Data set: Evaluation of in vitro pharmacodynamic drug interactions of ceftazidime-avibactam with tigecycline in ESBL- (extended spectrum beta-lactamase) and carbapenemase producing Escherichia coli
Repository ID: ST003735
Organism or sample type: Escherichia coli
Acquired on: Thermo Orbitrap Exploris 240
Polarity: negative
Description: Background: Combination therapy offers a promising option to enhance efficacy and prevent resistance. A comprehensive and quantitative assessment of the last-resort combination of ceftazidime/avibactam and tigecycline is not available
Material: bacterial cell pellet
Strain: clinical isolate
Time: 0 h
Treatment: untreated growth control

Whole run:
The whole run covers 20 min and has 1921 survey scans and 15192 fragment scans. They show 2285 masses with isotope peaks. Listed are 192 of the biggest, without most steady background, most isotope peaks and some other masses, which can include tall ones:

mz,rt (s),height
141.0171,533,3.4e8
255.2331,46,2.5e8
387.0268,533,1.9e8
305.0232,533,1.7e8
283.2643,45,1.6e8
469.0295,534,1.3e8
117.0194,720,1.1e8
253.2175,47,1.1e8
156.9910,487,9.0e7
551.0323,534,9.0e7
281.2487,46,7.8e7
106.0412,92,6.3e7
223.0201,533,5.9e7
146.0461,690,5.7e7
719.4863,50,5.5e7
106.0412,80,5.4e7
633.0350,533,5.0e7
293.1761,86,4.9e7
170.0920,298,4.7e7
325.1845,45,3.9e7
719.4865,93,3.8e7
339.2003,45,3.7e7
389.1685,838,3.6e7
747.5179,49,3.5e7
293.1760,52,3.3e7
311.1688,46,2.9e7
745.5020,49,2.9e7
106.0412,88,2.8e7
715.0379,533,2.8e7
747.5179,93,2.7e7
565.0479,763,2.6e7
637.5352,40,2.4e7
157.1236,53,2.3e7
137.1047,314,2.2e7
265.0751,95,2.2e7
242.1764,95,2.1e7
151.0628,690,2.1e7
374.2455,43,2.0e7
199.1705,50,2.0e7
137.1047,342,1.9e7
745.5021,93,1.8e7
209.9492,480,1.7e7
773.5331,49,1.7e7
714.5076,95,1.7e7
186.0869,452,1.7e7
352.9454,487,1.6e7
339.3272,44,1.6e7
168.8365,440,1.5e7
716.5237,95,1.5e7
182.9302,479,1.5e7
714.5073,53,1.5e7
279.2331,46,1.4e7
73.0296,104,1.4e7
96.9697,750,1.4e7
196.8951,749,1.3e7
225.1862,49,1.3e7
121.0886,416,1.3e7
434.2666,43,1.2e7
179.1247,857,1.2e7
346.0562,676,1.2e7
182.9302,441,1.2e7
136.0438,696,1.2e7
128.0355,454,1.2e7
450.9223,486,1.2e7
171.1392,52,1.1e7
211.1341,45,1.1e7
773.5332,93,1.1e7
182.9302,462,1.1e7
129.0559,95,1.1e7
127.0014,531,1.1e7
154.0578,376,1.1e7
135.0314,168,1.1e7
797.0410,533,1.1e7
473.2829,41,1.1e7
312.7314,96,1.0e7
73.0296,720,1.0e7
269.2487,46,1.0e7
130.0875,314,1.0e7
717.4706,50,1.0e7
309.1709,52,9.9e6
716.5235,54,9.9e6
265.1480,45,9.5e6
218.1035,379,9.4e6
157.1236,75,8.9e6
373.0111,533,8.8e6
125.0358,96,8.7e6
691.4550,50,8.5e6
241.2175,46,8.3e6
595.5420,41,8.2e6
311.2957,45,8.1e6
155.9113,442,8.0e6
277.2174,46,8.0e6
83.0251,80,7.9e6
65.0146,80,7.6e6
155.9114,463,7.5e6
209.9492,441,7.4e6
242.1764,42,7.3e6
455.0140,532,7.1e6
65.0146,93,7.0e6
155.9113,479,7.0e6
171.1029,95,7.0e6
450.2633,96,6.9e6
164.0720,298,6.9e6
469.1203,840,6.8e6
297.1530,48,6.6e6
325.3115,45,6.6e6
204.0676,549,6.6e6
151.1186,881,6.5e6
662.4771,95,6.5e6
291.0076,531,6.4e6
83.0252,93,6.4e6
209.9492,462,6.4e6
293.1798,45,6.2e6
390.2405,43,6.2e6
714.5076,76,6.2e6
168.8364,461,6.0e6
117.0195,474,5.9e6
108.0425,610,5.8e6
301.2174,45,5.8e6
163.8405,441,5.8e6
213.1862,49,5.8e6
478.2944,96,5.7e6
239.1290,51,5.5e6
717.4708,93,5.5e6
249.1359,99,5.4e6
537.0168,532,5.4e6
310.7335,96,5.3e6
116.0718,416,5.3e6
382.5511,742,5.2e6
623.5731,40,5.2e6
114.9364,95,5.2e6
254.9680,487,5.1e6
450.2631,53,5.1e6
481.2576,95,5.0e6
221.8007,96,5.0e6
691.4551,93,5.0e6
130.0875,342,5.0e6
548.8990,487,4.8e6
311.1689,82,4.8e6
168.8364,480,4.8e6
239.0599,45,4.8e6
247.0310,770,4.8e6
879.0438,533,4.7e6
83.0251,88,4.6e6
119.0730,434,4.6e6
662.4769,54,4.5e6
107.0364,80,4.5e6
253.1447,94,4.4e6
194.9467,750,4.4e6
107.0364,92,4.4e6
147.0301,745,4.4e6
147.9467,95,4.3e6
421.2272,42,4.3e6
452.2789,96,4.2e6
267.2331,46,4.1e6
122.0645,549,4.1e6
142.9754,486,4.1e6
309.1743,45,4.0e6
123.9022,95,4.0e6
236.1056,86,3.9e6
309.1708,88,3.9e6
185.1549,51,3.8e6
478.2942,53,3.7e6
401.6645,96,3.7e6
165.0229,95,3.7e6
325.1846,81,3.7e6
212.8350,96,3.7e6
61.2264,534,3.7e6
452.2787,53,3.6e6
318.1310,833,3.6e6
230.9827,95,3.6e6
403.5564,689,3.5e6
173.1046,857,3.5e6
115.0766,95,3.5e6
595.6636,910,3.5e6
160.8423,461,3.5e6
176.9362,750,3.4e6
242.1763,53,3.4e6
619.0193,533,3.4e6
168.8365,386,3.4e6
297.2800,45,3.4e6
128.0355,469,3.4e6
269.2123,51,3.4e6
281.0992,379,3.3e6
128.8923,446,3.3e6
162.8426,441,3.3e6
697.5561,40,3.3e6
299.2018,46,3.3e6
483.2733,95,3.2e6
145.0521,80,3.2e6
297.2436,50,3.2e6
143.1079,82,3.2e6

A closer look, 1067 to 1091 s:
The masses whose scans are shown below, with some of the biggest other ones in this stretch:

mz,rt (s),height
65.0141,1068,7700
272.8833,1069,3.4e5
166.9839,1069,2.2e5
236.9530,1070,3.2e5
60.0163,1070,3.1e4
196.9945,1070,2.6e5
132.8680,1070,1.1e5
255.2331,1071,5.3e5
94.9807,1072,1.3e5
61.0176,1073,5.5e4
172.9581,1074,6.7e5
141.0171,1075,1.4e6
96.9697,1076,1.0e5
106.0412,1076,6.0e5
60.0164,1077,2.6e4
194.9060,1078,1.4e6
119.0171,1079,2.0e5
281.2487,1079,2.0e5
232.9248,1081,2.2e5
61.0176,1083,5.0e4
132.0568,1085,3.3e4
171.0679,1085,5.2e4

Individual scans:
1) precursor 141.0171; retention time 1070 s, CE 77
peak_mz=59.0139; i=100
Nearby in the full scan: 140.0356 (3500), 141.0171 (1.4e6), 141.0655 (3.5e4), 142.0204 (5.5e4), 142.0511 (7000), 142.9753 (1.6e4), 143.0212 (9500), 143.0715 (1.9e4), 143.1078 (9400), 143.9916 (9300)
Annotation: Ion formula probably C4H6NaO4-. Another ion of the same compound would help confirm this.

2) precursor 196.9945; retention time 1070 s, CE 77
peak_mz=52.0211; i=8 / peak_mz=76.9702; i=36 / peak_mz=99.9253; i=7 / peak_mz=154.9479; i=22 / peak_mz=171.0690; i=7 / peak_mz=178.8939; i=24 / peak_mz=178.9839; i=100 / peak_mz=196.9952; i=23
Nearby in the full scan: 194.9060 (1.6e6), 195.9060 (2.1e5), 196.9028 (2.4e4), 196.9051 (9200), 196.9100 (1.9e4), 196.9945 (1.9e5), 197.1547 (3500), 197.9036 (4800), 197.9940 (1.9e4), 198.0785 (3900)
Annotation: Reads as inorganic or metal-containing ion.

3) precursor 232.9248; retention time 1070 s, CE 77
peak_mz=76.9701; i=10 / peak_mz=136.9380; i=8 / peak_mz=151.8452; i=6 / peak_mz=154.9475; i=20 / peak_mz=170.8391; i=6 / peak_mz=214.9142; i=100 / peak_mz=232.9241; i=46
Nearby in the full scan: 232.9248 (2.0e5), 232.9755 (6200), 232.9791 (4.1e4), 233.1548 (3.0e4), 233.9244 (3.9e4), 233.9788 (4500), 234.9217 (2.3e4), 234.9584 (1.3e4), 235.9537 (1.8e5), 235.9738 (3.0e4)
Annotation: Reads as inorganic or metal-containing ion.

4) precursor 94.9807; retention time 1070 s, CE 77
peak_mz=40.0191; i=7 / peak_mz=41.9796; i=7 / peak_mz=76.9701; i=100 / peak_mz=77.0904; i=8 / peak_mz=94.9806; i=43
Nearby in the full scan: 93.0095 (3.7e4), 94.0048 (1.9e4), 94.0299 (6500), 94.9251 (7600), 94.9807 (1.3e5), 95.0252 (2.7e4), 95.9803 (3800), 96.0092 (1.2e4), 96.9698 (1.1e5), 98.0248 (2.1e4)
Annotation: Mass differences fit H2O to 76.9701. CH3O3S-; most likely CH4O3S as [M-H]-. No structure assigned. A better scan would help confirm this.
Candidates for CH4O3S [M-H]-, with the chance of each:
- Methanesulfonic acid, CS(=O)(=O)O: 0.29
- C=S(=O)(O)O: 0.04
- hydroxymethanesulfinic acid, O=S(O)CO: 0.03
- none of these: 0.64

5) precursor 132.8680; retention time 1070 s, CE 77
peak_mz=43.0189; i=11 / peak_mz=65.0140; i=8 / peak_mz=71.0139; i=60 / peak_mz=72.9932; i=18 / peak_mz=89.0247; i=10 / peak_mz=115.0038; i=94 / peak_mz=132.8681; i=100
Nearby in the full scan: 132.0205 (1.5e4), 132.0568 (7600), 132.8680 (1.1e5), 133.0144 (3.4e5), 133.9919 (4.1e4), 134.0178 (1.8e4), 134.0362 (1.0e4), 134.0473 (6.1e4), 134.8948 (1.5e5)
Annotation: Formula: undetermined. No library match. The spectrum may be mixed.

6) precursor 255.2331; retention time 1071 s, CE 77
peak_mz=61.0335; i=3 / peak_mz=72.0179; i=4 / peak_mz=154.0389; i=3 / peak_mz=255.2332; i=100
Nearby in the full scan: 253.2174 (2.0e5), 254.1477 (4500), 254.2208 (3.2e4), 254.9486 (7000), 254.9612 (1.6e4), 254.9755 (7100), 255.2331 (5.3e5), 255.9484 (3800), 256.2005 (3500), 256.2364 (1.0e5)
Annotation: Ion formula probably C16H31O2-.

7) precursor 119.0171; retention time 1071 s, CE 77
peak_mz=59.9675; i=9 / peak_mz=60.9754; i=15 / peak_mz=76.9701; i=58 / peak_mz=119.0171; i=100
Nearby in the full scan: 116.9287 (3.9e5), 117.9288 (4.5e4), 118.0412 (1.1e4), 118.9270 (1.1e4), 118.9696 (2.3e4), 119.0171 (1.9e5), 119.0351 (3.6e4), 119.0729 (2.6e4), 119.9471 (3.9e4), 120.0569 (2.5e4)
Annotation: Mass differences fit C3H6 to 76.9701. Ion formula probably C4H7O2S-. Likely class: Sulfonyls.

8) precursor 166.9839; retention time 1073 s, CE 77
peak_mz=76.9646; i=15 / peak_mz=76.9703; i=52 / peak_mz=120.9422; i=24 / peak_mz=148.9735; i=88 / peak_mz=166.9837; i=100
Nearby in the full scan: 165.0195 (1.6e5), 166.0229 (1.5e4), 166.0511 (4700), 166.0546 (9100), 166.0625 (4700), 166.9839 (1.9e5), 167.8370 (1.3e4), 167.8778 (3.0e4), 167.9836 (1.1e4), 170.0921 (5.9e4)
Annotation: Reads as inorganic or metal-containing ion.

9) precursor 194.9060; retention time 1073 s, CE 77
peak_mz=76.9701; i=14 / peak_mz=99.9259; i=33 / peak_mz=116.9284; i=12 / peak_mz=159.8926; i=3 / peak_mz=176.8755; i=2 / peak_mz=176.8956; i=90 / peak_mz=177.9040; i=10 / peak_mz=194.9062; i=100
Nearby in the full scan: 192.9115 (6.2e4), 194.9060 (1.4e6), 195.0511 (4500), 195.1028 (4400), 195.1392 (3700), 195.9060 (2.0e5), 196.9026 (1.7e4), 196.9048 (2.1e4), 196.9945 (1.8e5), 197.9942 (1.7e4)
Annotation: Reads as inorganic or metal-containing ion.

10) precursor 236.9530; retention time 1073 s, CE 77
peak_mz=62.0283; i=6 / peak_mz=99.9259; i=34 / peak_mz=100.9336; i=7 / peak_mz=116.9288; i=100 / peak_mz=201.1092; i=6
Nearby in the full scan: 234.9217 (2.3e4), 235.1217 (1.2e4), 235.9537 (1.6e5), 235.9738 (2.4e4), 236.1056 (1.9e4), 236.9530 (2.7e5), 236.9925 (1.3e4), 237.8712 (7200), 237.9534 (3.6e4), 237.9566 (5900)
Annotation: Reads as inorganic or metal-containing ion. A better scan would help confirm this.

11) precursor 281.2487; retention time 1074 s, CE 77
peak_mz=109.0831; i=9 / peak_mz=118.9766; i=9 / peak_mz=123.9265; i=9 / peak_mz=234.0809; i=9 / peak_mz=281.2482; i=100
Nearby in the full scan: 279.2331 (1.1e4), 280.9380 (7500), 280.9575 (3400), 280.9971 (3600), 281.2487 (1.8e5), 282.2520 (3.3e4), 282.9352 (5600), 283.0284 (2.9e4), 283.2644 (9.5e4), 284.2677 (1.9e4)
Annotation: Composition C18H33O2-; not identified further.

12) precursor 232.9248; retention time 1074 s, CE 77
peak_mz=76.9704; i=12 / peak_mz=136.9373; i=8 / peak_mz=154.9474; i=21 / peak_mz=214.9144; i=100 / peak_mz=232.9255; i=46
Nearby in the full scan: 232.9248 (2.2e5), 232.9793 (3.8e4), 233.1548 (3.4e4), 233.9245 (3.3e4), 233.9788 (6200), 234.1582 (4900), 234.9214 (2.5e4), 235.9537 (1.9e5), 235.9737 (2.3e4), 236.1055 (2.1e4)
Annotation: Reads as inorganic or metal-containing ion.

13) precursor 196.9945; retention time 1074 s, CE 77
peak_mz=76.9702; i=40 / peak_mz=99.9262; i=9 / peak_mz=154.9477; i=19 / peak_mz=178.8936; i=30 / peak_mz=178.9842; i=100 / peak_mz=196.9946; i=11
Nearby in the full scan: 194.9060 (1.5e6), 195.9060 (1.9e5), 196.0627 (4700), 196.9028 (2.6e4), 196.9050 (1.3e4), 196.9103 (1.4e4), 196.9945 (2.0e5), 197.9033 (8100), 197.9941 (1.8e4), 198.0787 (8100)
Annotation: Reads as inorganic or metal-containing ion.

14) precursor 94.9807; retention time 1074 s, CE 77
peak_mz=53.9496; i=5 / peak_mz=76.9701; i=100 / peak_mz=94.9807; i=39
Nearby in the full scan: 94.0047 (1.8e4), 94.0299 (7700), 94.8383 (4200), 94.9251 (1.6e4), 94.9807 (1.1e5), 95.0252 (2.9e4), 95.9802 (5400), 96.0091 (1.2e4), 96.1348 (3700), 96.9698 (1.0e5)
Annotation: Mass differences fit H2O to 76.9701. CH3O3S-; most likely CH4O3S as [M-H]-. No structure assigned. A better scan would help confirm this.
Candidates for CH4O3S [M-H]-, with the chance of each:
- Methanesulfonic acid, CS(=O)(=O)O: 0.29
- C=S(=O)(O)O: 0.04
- hydroxymethanesulfinic acid, O=S(O)CO: 0.03
- none of these: 0.64

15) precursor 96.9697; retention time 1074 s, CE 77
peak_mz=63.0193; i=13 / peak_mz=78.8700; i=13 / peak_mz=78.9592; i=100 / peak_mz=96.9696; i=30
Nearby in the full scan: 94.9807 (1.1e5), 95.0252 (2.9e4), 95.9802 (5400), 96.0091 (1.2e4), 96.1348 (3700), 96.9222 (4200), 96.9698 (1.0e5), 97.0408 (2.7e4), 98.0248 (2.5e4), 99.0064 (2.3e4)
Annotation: Mass differences fit H2O to 78.9592. Ion formula probably CH2ClO3-.
Candidates for CH3ClO3 [M-H]-, with the chance of each:
- chloromethanetriol, OC(O)(O)Cl: 0.37
- none of these: 0.63

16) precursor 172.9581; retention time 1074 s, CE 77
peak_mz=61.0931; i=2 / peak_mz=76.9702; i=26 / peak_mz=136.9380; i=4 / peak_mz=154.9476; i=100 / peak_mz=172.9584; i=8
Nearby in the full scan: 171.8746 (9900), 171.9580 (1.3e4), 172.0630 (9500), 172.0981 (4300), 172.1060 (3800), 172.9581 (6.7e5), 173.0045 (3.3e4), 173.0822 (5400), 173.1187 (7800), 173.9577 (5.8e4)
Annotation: Mass differences fit H2O to 154.9476. Ion formula probably C2H5O5S2-. A better scan would help confirm this.

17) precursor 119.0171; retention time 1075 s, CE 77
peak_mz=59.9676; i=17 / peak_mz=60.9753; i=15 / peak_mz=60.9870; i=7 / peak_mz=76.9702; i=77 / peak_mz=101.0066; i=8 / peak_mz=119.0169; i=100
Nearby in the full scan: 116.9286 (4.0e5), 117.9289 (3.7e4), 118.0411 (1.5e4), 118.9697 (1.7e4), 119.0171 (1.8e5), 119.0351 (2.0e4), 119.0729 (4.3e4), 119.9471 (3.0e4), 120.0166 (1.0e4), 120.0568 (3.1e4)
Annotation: Mass differences fit H2O to 101.0066, C3H6 to 76.9702. Fragment formulas: 101.0066 C4H5OS-, 76.9702 CHO2S-, 60.9753 CHOS-. Ion formula probably C4H7O2S-. Likely class: Sulfonyls.

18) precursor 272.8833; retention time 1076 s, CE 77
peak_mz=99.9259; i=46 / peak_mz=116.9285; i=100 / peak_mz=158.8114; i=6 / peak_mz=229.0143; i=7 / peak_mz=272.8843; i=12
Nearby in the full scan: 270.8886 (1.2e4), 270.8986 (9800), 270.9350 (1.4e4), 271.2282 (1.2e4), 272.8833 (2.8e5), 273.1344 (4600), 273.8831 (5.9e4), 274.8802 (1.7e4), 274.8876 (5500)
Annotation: Reads as inorganic or metal-containing ion.

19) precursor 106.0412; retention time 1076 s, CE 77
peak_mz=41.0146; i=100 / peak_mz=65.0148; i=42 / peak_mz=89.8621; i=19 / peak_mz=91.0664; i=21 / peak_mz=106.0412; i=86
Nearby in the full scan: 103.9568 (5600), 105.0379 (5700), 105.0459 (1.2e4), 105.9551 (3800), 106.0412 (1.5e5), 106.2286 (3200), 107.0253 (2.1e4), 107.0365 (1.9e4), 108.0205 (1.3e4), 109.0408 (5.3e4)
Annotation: C5H4N3-; most likely C5H5N3 as [M-H]-. No structure assigned.

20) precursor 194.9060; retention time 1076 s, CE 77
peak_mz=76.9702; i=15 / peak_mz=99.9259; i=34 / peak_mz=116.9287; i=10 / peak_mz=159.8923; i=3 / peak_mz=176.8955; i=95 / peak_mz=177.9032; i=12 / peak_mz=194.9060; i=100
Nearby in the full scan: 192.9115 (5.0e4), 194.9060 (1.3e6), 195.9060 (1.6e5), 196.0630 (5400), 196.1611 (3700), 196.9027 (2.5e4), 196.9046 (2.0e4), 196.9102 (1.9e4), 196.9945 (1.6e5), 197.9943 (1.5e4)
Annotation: Reads as inorganic or metal-containing ion.

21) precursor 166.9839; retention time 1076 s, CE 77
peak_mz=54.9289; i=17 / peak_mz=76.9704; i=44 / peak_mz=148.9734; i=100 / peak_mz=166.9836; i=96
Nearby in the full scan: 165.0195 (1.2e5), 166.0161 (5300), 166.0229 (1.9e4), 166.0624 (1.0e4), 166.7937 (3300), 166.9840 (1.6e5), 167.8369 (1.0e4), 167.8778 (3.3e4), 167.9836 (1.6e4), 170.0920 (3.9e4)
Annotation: Mass differences fit H2O to 148.9734. Ion formula probably C4H7O3S2-. A better scan would help confirm this.
Candidates for C4H8O3S2 [M-H]-, with the chance of each:
- CSS(=O)(=O)C=CCO (in silico): 0.06
- 2,3-bis(sulfanyl)oxolane-2,4-diol, OC1COC(O)(S)C1S: 0.04
- none of these: 0.90

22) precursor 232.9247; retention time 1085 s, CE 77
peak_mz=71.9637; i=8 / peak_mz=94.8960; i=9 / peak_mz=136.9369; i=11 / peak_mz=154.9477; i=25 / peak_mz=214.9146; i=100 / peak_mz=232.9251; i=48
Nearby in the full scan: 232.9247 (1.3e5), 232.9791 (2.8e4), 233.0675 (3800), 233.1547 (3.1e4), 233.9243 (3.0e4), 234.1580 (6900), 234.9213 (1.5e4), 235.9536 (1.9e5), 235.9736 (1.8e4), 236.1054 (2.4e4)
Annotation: Reads as inorganic or metal-containing ion.

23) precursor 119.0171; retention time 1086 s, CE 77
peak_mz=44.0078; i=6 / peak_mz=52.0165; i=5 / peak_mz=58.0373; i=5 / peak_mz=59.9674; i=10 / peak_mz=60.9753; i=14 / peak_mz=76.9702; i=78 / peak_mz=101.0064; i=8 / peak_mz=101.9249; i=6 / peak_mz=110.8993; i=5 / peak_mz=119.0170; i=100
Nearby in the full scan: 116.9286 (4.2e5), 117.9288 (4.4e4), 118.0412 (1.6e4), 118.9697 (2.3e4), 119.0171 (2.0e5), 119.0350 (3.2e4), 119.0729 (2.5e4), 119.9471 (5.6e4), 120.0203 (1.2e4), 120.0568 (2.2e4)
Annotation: Mass differences fit H2O to 101.0064, C3H6 to 76.9702. Fragment formulas: 101.0064 C4H5OS-, 76.9702 CHO2S-, 60.9753 CHOS-. Ion formula probably C4H7O2S-. Likely class: Sulfonyls.

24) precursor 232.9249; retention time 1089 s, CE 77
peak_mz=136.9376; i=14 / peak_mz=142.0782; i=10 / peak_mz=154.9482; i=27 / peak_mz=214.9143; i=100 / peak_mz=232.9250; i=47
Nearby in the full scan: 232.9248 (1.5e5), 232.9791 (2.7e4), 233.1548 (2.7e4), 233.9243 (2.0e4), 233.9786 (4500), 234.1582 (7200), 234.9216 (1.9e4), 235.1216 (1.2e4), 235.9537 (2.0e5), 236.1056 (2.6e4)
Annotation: Reads as inorganic or metal-containing ion.

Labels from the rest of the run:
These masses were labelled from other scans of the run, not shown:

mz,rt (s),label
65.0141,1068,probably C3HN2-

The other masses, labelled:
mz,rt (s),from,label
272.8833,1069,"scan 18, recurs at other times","probably an inorganic or metal-containing ion (perhaps background, or a peak's tail)"
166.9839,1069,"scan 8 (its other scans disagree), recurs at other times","probably an inorganic or metal-containing ion (perhaps background, or a peak's tail)"
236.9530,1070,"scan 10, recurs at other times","probably an inorganic or metal-containing ion (perhaps background, or a peak's tail)"
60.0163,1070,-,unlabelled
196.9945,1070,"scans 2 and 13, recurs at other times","probably an inorganic or metal-containing ion (perhaps background, or a peak's tail)"
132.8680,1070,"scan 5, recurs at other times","unlabelled (perhaps background, or a peak's tail)"
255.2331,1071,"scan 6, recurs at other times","tentatively C16H31O2- (perhaps background, or a peak's tail)"
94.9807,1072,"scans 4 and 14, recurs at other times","probably CH4O3S [M-H]- (perhaps background, or a peak's tail)"
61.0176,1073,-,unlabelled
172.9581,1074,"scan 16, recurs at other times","tentatively C2H5O5S2- (perhaps background, or a peak's tail)"
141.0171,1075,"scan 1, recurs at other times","tentatively C4H6NaO4- (perhaps background, or a peak's tail)"
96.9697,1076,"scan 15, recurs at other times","tentatively CH2ClO3- (perhaps background, or a peak's tail)"
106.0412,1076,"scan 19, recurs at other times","probably C5H5N3 [M-H]- (perhaps background, or a peak's tail)"
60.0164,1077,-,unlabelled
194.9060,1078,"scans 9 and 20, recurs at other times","probably an inorganic or metal-containing ion (perhaps background, or a peak's tail)"
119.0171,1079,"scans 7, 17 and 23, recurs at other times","tentatively C4H7O2S- (perhaps background, or a peak's tail)"
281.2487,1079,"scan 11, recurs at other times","probably C18H33O2- (perhaps background, or a peak's tail)"
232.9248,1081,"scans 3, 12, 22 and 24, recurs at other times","probably an inorganic or metal-containing ion (perhaps background, or a peak's tail)"
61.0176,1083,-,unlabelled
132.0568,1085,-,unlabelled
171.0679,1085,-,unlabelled